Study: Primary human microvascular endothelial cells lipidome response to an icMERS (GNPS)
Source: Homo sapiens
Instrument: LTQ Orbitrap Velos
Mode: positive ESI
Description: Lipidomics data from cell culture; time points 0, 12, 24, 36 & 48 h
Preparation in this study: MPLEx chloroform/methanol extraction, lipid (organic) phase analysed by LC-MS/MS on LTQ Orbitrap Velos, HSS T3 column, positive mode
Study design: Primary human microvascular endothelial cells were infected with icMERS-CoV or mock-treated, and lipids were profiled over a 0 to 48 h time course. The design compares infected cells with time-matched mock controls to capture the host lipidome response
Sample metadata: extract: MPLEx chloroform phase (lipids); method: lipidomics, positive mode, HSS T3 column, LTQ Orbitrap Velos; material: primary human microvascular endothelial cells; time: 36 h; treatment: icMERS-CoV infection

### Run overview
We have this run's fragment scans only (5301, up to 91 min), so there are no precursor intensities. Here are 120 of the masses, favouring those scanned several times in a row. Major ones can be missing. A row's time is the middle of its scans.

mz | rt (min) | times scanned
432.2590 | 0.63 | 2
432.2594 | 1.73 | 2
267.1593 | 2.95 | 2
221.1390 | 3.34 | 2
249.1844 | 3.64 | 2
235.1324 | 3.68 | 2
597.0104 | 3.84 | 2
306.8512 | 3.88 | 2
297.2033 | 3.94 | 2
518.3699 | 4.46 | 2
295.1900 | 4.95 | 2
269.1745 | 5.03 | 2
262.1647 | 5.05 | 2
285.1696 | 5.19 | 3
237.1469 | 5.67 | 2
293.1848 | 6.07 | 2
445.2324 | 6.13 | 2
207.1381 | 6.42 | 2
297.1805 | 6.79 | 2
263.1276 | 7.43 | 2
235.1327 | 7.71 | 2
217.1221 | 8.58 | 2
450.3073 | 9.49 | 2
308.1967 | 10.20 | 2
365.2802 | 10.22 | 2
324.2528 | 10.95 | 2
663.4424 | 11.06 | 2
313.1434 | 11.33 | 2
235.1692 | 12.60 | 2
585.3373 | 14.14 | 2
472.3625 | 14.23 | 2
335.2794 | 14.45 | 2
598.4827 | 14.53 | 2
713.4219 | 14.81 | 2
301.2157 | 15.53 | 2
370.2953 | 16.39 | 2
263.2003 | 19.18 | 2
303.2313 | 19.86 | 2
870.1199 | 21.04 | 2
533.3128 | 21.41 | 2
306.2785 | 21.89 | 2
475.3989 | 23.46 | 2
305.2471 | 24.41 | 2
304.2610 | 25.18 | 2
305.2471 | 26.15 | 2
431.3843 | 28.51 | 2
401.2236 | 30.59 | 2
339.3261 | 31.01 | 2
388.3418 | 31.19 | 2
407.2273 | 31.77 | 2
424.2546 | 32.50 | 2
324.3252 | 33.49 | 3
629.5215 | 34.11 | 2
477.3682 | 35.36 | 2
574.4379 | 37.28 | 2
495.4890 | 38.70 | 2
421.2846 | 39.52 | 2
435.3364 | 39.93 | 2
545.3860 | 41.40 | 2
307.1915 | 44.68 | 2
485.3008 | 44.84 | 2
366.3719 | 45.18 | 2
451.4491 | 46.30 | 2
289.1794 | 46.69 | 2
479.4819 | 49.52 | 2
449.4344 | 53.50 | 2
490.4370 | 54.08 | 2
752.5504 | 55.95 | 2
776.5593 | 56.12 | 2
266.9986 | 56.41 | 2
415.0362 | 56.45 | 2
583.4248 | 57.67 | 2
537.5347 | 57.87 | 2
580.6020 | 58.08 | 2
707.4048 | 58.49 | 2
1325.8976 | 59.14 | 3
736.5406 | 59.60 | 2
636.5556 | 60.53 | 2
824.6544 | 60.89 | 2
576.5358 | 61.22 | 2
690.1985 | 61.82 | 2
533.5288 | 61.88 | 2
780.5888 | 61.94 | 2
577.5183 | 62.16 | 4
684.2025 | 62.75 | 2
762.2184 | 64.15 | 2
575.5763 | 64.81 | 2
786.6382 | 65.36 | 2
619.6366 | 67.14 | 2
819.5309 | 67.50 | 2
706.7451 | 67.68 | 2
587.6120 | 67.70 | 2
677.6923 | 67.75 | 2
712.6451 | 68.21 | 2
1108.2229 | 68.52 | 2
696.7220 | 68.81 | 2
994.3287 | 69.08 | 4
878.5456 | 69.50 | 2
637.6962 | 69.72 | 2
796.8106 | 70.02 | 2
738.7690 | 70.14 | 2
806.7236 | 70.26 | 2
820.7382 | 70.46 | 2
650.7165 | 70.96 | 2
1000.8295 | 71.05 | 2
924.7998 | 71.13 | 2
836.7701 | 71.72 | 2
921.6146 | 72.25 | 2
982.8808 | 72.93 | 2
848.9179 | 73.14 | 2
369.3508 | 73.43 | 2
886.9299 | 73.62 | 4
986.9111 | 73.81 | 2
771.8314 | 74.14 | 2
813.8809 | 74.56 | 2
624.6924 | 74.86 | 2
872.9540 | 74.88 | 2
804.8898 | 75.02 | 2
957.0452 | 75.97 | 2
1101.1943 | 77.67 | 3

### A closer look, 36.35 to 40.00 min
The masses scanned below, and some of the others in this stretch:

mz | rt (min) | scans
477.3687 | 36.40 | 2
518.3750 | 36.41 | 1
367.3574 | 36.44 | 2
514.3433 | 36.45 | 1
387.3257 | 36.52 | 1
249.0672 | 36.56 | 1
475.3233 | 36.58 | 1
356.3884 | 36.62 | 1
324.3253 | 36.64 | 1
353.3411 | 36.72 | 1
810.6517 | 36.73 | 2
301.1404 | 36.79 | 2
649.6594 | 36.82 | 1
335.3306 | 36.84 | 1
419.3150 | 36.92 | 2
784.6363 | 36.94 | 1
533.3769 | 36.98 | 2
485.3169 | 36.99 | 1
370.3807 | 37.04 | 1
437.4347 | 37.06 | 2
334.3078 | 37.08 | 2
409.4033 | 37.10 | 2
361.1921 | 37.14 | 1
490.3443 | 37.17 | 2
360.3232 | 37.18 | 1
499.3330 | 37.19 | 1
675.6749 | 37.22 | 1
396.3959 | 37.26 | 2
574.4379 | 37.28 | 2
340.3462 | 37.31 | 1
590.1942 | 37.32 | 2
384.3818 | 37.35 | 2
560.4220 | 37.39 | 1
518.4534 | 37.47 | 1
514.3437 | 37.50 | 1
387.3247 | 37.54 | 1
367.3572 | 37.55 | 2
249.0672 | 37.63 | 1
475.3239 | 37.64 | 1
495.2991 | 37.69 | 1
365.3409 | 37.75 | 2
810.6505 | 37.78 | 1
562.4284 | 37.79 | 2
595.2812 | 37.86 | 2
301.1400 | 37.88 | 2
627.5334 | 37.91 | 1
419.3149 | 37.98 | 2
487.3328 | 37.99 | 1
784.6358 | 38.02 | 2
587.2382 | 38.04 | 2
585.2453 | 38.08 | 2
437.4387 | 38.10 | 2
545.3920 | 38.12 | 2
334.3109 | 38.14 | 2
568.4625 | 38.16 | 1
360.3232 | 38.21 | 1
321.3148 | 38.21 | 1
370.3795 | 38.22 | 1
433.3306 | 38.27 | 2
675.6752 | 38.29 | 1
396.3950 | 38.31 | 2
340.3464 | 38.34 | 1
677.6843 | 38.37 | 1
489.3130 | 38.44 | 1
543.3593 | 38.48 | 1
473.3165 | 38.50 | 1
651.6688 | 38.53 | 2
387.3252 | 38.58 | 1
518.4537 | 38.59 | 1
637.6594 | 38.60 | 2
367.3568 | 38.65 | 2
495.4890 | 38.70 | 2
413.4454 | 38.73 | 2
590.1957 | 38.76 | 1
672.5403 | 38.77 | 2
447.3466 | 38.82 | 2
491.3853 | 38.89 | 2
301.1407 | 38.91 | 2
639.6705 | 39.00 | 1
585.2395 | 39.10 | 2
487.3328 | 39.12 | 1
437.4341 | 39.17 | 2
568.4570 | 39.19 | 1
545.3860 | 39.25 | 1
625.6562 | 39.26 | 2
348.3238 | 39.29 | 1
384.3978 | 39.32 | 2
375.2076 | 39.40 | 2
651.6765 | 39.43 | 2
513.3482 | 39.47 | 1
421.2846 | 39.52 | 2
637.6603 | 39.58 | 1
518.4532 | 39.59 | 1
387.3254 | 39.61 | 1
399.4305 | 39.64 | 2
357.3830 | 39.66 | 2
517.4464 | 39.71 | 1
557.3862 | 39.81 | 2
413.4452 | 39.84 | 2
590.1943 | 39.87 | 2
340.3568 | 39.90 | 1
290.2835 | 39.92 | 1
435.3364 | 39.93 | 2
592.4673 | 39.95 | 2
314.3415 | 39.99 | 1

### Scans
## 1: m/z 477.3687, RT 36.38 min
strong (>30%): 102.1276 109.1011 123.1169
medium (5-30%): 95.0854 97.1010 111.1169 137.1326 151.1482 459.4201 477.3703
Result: Tentative formulas, best first: C28H49N2O4+, score 0.52. If C28H49N2O4+: assigned product ions: 151.1482 C11H19+, 137.1326 C10H17+, 123.1169 C9H15+, 111.1169 C8H15+, 109.1011 C8H13+, 102.1276 C6H16N+, 97.1010 C7H13+, 95.0854 C7H11+. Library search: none.

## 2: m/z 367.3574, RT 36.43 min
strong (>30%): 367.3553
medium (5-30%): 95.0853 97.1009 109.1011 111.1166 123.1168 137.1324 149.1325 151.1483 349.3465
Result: Best ion formula, uncertain: C24H47O2+. This scan alone may not settle the call. Confidence 0.70.
Peak assignments: m/z 95.0853 C7H11+ | m/z 97.1009 C7H13+ | m/z 109.1011 C8H13+ | m/z 111.1166 C8H15+ | m/z 123.1168 C9H15+ | m/z 137.1324 C10H17+ | m/z 149.1325 C11H17+ | m/z 151.1483 C11H19+ | m/z 349.3465 C24H45O+ (H2O lost) | m/z 367.3553 precursor

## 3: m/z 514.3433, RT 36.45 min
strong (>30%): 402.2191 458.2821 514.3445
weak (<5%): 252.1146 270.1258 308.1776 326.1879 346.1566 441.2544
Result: Losses from the precursor: C4H8 to 458.2821. Tentative formulas, best first: C31H49NO3P+, score 0.23. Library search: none.

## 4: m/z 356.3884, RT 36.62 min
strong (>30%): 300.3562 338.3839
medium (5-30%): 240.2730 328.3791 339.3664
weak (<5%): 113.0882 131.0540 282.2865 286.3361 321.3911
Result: Best ion formula, uncertain: C23H50NO+. Some main peaks are unassigned, so the spectrum may be mixed.

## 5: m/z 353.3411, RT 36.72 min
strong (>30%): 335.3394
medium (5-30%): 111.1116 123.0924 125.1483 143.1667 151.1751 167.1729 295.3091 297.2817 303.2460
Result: The ion is C23H45O2+. This scan alone may not settle the call. Some main peaks are unassigned, so the spectrum may be mixed.

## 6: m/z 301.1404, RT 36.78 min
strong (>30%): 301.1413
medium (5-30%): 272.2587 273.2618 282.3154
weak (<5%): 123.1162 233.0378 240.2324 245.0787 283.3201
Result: Best ion formula, uncertain: C16H22NaO4+.

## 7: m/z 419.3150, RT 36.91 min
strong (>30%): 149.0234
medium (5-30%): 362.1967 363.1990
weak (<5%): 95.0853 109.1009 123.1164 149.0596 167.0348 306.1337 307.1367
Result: C26H43O4+; most likely C26H42O4 as [M+H]+. No structure assigned. Confidence 0.83. Class: Benzene and substituted derivatives.
Peak assignments: m/z 123.1164 C9H15+ | m/z 149.0234 C8H5O3+ | m/z 149.0596 C9H9O2+
Ranked candidates for C26H42O4 [M+H]+: Diisononyl phthalate, CC(C)CCCCCCOC(=O)c1ccccc1C(=O)OCCCCCCC(C)C (0.16) | Octyl decyl phthalate, CCCCCCCCCCOC(=O)c1ccccc1C(=O)OCCCCCCCC (0.06) | Dinonyl phthalate, CCCCCCCCCOC(=O)c1ccccc1C(=O)OCCCCCCCCC (0.05) | bis(2-ethylheptyl) benzene-1,2-dicarboxylate, CCCCCC(CC)COC(=O)c1ccccc1C(=O)OCC(CC)CCCCC (0.04) | not listed (0.69)

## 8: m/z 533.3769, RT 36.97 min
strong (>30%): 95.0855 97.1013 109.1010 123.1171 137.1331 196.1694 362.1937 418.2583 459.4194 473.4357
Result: By mass alone: 137.1331 C10H17+, 123.1171 C9H15+, 109.1010 C8H13+, 97.1013 C7H13+, 95.0855 C7H11+. No formula scored well. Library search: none.

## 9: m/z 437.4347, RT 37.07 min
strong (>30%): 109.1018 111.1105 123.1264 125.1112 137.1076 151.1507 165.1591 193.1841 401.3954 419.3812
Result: The ion is C29H57O2+. This scan alone may not settle the call. Some main peaks are unassigned, so the spectrum may be mixed.

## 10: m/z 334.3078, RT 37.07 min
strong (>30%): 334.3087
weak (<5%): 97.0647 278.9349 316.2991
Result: Best ion formula, uncertain: C20H41NNaO+.

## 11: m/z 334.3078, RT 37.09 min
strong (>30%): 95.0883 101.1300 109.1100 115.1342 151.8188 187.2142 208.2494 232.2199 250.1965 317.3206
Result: No formula scored well. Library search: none.

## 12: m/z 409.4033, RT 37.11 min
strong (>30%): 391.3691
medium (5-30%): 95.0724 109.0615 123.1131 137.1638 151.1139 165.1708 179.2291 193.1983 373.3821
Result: The ion is C27H53O2+. This scan alone may not settle the call. Some main peaks are unassigned, so the spectrum may be mixed.

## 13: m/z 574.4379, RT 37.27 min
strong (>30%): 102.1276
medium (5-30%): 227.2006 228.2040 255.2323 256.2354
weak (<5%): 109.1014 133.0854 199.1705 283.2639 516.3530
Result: By mass alone: 102.1276 C6H16N+. Tentative formulas, best first: C35H61NO3P+, score 0.13. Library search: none.

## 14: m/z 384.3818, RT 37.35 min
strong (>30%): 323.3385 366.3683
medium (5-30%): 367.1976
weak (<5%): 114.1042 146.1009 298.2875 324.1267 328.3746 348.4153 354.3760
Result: Best ion formula, uncertain: C24H50NO2+. This scan alone may not settle the call. Some main peaks are unassigned, so the spectrum may be mixed.

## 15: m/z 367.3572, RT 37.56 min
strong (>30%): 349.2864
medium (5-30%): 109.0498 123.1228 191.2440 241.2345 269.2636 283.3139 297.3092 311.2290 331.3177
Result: The ion is C24H47O2+. This scan alone may not settle the call. Some main peaks are unassigned, so the spectrum may be mixed.

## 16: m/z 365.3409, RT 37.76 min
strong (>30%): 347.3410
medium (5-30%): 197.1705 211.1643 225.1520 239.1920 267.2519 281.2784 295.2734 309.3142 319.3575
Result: The ion is C24H45O2+. This scan alone may not settle the call. Some main peaks are unassigned, so the spectrum may be mixed.

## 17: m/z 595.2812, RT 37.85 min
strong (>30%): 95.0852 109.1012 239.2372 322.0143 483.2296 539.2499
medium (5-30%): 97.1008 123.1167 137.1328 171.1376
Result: By mass alone: 137.1328 C10H17+, 123.1167 C9H15+, 109.1012 C8H13+, 97.1008 C7H13+, 95.0852 C7H11+. No formula scored well. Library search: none.

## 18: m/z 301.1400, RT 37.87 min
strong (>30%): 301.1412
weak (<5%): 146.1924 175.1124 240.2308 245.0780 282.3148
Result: Best ion formula, uncertain: C16H22NaO4+.

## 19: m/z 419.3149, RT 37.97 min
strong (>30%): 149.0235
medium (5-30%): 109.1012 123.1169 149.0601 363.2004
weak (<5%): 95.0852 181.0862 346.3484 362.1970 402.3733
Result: C26H43O4+; most likely C26H42O4 as [M+H]+. No structure assigned. Confidence 0.77. Class: Benzene and substituted derivatives.
Peak assignments: m/z 109.1012 C8H13+ | m/z 123.1169 C9H15+ | m/z 149.0235 C8H5O3+ | m/z 149.0601 C9H9O2+ | m/z 181.0862 C10H13O3+
Ranked candidates for C26H42O4 [M+H]+: Diisononyl phthalate, CC(C)CCCCCCOC(=O)c1ccccc1C(=O)OCCCCCCC(C)C (0.07) | Octyl decyl phthalate, CCCCCCCCCCOC(=O)c1ccccc1C(=O)OCCCCCCCC (0.05) | Dinonyl phthalate, CCCCCCCCCOC(=O)c1ccccc1C(=O)OCCCCCCCCC (0.03) | not listed (0.85)

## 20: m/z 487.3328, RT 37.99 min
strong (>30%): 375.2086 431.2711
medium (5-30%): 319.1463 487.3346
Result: C30H48O3P+; most likely C30H47O3P as [M+H]+. No structure assigned. Confidence 0.97. Class: Benzene and substituted derivatives.
Peak assignments: m/z 319.1463 C18H24O3P+ | m/z 375.2086 C22H32O3P+ | m/z 431.2711 C26H40O3P+ (C4H8 lost) | m/z 487.3346 precursor

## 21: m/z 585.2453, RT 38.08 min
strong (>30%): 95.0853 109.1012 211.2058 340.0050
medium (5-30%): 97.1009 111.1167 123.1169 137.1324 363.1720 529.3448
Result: By mass alone: 137.1324 C10H17+, 123.1169 C9H15+, 111.1167 C8H15+, 109.1012 C8H13+, 97.1009 C7H13+, 95.0853 C7H11+. No formula scored well. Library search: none.

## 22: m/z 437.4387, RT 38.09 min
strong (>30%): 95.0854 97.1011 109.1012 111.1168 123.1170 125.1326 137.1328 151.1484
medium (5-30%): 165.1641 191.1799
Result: By mass alone: 165.1641 C12H21+, 151.1484 C11H19+, 137.1328 C10H17+, 125.1326 C9H17+, 123.1170 C9H15+, 111.1168 C8H15+, 109.1012 C8H13+, 97.1011 C7H13+, 95.0854 C7H11+. No formula scored well. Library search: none.

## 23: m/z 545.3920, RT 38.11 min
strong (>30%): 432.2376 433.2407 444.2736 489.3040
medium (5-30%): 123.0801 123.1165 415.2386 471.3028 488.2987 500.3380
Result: By mass alone: 123.1165 C9H15+. No formula scored well. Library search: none.

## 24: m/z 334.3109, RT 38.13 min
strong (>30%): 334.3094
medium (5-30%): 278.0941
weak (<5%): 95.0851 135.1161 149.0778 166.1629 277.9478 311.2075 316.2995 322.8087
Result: Best ion formula, uncertain: C22H40NO+.

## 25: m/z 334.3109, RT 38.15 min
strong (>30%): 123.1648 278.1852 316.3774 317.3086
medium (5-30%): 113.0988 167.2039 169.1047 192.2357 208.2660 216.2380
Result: Best ion formula, uncertain: C22H40NO+. This scan alone may not settle the call. Some main peaks are unassigned, so the spectrum may be mixed.

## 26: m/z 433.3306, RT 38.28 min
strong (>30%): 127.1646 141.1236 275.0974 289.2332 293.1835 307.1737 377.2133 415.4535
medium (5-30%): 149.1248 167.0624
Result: Best ion formula, uncertain: C27H45O4+. Some main peaks are unassigned, so the spectrum may be mixed.

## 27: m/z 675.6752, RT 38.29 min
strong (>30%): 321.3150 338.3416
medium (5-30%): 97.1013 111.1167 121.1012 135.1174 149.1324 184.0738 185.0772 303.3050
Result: The ion is C44H87N2O2+. Confidence 0.98.
Peak assignments: m/z 97.1013 C7H13+ | m/z 111.1167 C8H15+ | m/z 121.1012 C9H13+ | m/z 135.1174 C10H15+ | m/z 149.1324 C11H17+ | m/z 303.3050 C22H39+ | m/z 321.3150 C22H41O+ | m/z 338.3416 C22H44NO+

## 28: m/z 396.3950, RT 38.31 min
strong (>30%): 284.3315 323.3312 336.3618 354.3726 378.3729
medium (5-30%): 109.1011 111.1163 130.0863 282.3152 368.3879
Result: By mass alone: 130.0863 C6H12NO2+, 111.1163 C8H15+, 109.1011 C8H13+. No formula scored well. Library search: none.

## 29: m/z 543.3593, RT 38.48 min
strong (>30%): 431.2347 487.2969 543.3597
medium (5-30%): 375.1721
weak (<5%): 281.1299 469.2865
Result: C33H52O4P+; most likely C33H51O4P as [M+H]+. No structure assigned. Confidence 0.91.
Peak assignments: m/z 375.1721 C21H28O4P+ | m/z 431.2347 C25H36O4P+ | m/z 487.2969 C29H44O4P+ (C4H8 lost) | m/z 543.3597 precursor
Ranked candidates for C33H51O4P [M+H]+: CCC(C)OP1(=O)Oc2c(cc(C(C)(C)C)cc2C(C)(C)C)Cc2cc(C(C)(C)C)cc(C(C)(C)C)c2O1 (0.14) | not listed (0.86)

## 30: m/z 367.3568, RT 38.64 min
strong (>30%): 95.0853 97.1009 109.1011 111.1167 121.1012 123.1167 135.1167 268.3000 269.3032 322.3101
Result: C24H47O2+; most likely C24H46O2 as [M+H]+. No structure assigned. Confidence 0.85.
Peak assignments: m/z 95.0853 C7H11+ | m/z 97.1009 C7H13+ | m/z 109.1011 C8H13+ | m/z 111.1167 C8H15+ | m/z 121.1012 C9H13+ | m/z 123.1167 C9H15+ | m/z 135.1167 C10H15+

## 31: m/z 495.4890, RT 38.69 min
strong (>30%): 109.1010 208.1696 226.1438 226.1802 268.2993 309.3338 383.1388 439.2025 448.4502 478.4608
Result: Best ion formula, uncertain: C31H63N2O2+. Confidence 0.65.
Peak assignments: m/z 109.1010 C8H13+ | m/z 208.1696 C13H22NO+ | m/z 226.1802 C13H24NO2+ | m/z 268.2993 C18H38N+ | m/z 448.4502 C30H58NO+ (CH5NO lost) | m/z 478.4608 C31H60NO2+ (NH3 lost)

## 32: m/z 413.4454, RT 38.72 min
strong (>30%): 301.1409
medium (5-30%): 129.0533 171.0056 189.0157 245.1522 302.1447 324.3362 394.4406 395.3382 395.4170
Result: No formula scored well. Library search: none.

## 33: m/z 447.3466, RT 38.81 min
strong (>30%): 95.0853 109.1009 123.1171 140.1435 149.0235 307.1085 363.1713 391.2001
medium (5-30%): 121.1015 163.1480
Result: Best ion formula, uncertain: C28H47O4+. Confidence 0.87.
Peak assignments: m/z 95.0853 C7H11+ | m/z 109.1009 C8H13+ | m/z 121.1015 C9H13+ | m/z 123.1171 C9H15+ | m/z 149.0235 C8H5O3+ | m/z 163.1480 C12H19+

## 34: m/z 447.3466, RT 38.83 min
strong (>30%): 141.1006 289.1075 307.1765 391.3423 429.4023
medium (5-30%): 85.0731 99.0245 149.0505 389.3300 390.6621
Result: Best ion formula, uncertain: C28H47O4+. Some main peaks are unassigned, so the spectrum may be mixed.

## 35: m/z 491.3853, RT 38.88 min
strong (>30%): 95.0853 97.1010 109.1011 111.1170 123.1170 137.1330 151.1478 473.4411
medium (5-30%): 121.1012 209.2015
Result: By mass alone: 151.1478 C11H19+, 137.1330 C10H17+, 123.1170 C9H15+, 121.1012 C9H13+, 111.1170 C8H15+, 109.1011 C8H13+, 97.1010 C7H13+, 95.0853 C7H11+. No formula scored well. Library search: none.

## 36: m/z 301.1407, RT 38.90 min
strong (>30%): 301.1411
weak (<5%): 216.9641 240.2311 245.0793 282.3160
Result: C16H22NaO4+; most likely C16H22O4 as [M+Na]+. No structure assigned.

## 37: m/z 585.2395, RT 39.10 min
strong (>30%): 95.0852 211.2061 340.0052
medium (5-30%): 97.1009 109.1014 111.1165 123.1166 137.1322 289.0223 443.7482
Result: By mass alone: 137.1322 C10H17+, 123.1166 C9H15+, 111.1165 C8H15+, 109.1014 C8H13+, 97.1009 C7H13+, 95.0852 C7H11+. No formula scored well. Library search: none.

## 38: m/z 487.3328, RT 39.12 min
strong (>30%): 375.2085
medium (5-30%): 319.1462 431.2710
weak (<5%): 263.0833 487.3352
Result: C30H48O3P+; most likely C30H47O3P as [M+H]+. No structure assigned. Confidence 0.98. Class: Benzene and substituted derivatives.
Peak assignments: m/z 319.1462 C18H24O3P+ | m/z 375.2085 C22H32O3P+ | m/z 431.2710 C26H40O3P+ (C4H8 lost) | m/z 487.3352 precursor
Ranked candidates for C30H47O3P [M+H]+: CCP(=O)(Oc1ccc(C(C)(C)C)cc1C(C)(C)C)Oc1ccc(C(C)(C)C)cc1C(C)(C)C (in silico) (0.08) | bis(2,4-ditert-butyl-6-methylphenyl) hydrogen phosphite, Cc1cc(C(C)(C)C)cc(C(C)(C)C)c1OP(O)Oc1c(C)cc(C(C)(C)C)cc1C(C)(C)C (0.06) | bis(2,4-ditert-butylphenyl) ethyl phosphite, CCOP(Oc1ccc(C(C)(C)C)cc1C(C)(C)C)Oc1ccc(C(C)(C)C)cc1C(C)(C)C (0.04) | bis(2,6-ditert-butyl-4-methylphenyl) hydrogen phosphite, Cc1cc(C(C)(C)C)c(OP(O)Oc2c(C(C)(C)C)cc(C)cc2C(C)(C)C)c(C(C)(C)C)c1 (0.04) | not listed (0.78)

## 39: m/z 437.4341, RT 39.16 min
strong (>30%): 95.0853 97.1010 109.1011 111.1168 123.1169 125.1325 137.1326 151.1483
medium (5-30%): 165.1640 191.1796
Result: C29H57O2+; most likely C29H56O2 as [M+H]+. No structure assigned. Confidence 0.86.
Peak assignments: m/z 95.0853 C7H11+ | m/z 97.1010 C7H13+ | m/z 109.1011 C8H13+ | m/z 111.1168 C8H15+ | m/z 123.1169 C9H15+ | m/z 125.1325 C9H17+ | m/z 137.1326 C10H17+ | m/z 151.1483 C11H19+ | m/z 165.1640 C12H21+ | m/z 191.1796 C14H23+

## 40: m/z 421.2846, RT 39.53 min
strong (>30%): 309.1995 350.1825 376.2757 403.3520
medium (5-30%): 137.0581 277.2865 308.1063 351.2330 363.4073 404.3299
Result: The ion is C27H37N2O2+. This scan alone may not settle the call.

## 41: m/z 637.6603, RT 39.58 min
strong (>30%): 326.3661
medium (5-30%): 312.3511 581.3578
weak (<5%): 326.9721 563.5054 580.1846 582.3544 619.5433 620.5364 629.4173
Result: Tentative formulas, best first: C41H85N2O2+, score 0.17. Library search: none.

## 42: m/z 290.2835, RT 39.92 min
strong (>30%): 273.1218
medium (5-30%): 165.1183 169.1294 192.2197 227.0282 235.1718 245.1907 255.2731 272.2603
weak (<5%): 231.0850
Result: Best ion formula, uncertain: C20H36N+. Some main peaks are unassigned, so the spectrum may be mixed.

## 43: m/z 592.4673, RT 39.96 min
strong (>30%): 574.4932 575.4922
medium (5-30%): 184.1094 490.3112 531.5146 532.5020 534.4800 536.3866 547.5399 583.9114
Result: The ion is C32H67NO6P+. This scan alone may not settle the call. Some main peaks are unassigned, so the spectrum may be mixed.

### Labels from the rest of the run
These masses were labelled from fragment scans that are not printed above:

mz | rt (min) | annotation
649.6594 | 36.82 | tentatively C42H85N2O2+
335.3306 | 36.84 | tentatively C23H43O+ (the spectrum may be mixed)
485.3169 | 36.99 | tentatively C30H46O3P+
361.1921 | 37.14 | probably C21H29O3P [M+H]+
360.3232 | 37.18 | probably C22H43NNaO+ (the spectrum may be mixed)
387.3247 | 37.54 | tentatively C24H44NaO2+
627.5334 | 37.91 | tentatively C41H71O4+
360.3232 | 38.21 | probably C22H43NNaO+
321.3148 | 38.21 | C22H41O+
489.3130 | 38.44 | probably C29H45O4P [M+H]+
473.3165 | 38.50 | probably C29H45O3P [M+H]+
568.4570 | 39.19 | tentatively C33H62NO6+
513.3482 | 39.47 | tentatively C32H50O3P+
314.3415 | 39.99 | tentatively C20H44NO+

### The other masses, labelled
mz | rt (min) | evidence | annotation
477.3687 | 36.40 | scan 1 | unlabelled
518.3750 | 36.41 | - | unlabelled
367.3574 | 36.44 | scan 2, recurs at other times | tentatively C24H47O2+ (perhaps background, or a peak's tail)
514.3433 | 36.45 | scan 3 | unlabelled
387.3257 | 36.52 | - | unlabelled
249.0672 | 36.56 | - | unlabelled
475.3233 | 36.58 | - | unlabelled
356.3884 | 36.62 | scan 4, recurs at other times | tentatively C23H50NO+ (the spectrum may be mixed) (perhaps background, or a peak's tail)
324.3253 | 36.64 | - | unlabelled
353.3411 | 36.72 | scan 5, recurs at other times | probably C23H45O2+ (the spectrum may be mixed) (perhaps background, or a peak's tail)
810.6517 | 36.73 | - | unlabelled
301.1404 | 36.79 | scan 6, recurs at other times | tentatively C16H22NaO4+ (perhaps background, or a peak's tail)
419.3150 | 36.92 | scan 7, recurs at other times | probably C26H42O4 [M+H]+ (perhaps background, or a peak's tail)
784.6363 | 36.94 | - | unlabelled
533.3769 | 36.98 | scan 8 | unlabelled
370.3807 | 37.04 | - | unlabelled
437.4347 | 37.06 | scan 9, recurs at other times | probably C29H57O2+ (the spectrum may be mixed) (perhaps background, or a peak's tail)
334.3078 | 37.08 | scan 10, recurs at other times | tentatively C20H41NNaO+ (perhaps background, or a peak's tail)
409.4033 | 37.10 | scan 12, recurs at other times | probably C27H53O2+ (the spectrum may be mixed) (perhaps background, or a peak's tail)
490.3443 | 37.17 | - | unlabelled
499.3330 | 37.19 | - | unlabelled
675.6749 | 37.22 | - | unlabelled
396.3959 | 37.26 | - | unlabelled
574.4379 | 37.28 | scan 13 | unlabelled
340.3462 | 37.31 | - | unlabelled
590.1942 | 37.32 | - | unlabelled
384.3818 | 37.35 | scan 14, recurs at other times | tentatively C24H50NO2+ (the spectrum may be mixed) (perhaps background, or a peak's tail)
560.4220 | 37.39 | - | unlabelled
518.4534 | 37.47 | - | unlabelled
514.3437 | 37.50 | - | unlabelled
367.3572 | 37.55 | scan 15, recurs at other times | probably C24H47O2+ (the spectrum may be mixed) (perhaps background, or a peak's tail)
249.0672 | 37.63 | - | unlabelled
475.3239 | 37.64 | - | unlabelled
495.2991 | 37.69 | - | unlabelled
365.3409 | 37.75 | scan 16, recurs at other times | probably C24H45O2+ (the spectrum may be mixed) (perhaps background, or a peak's tail)
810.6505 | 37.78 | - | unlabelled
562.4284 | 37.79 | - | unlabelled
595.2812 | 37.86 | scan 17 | unlabelled
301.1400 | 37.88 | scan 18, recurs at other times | tentatively C16H22NaO4+ (perhaps background, or a peak's tail)
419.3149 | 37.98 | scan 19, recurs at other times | probably C26H42O4 [M+H]+ (perhaps background, or a peak's tail)
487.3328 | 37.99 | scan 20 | probably C30H47O3P [M+H]+
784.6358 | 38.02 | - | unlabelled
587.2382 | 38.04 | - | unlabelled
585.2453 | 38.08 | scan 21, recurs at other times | unlabelled (perhaps background, or a peak's tail)
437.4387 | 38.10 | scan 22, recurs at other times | unlabelled (perhaps background, or a peak's tail)
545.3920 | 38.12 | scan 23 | unlabelled
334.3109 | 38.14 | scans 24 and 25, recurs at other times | tentatively C22H40NO+ (perhaps background, or a peak's tail)
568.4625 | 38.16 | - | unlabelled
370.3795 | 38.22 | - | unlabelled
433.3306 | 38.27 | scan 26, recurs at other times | tentatively C27H45O4+ (the spectrum may be mixed) (perhaps background, or a peak's tail)
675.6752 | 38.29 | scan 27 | C44H87N2O2+
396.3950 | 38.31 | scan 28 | unlabelled
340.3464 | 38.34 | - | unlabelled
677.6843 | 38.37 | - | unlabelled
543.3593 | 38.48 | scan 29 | probably C33H51O4P [M+H]+
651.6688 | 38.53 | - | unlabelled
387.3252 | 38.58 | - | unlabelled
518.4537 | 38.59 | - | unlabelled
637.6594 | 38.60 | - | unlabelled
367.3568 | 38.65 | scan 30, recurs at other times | probably C24H46O2 [M+H]+ (perhaps background, or a peak's tail)
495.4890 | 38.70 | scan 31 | tentatively C31H63N2O2+
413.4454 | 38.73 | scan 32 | unlabelled
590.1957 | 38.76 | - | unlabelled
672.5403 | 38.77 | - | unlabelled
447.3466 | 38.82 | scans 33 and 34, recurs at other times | tentatively C28H47O4+ (perhaps background, or a peak's tail)
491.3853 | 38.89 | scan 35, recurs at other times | unlabelled (perhaps background, or a peak's tail)
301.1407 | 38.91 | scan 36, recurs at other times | probably C16H22O4 [M+Na]+ (perhaps background, or a peak's tail)
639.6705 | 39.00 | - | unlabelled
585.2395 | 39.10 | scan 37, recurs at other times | unlabelled (perhaps background, or a peak's tail)
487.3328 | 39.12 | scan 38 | probably C30H47O3P [M+H]+
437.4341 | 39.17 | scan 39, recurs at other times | probably C29H56O2 [M+H]+ (perhaps background, or a peak's tail)
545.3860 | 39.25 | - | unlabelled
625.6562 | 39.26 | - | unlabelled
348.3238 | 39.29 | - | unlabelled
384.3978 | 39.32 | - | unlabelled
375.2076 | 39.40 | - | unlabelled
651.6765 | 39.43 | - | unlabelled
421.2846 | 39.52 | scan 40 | probably C27H37N2O2+
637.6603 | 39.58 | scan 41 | unlabelled
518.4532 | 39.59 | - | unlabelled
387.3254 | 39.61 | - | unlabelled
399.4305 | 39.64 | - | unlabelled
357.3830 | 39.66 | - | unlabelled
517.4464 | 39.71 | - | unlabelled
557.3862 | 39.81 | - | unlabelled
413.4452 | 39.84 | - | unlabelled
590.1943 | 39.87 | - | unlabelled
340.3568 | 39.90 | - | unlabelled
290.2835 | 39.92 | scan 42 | tentatively C20H36N+ (the spectrum may be mixed)
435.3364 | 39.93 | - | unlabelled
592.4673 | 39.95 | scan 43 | probably C32H67NO6P+ (the spectrum may be mixed)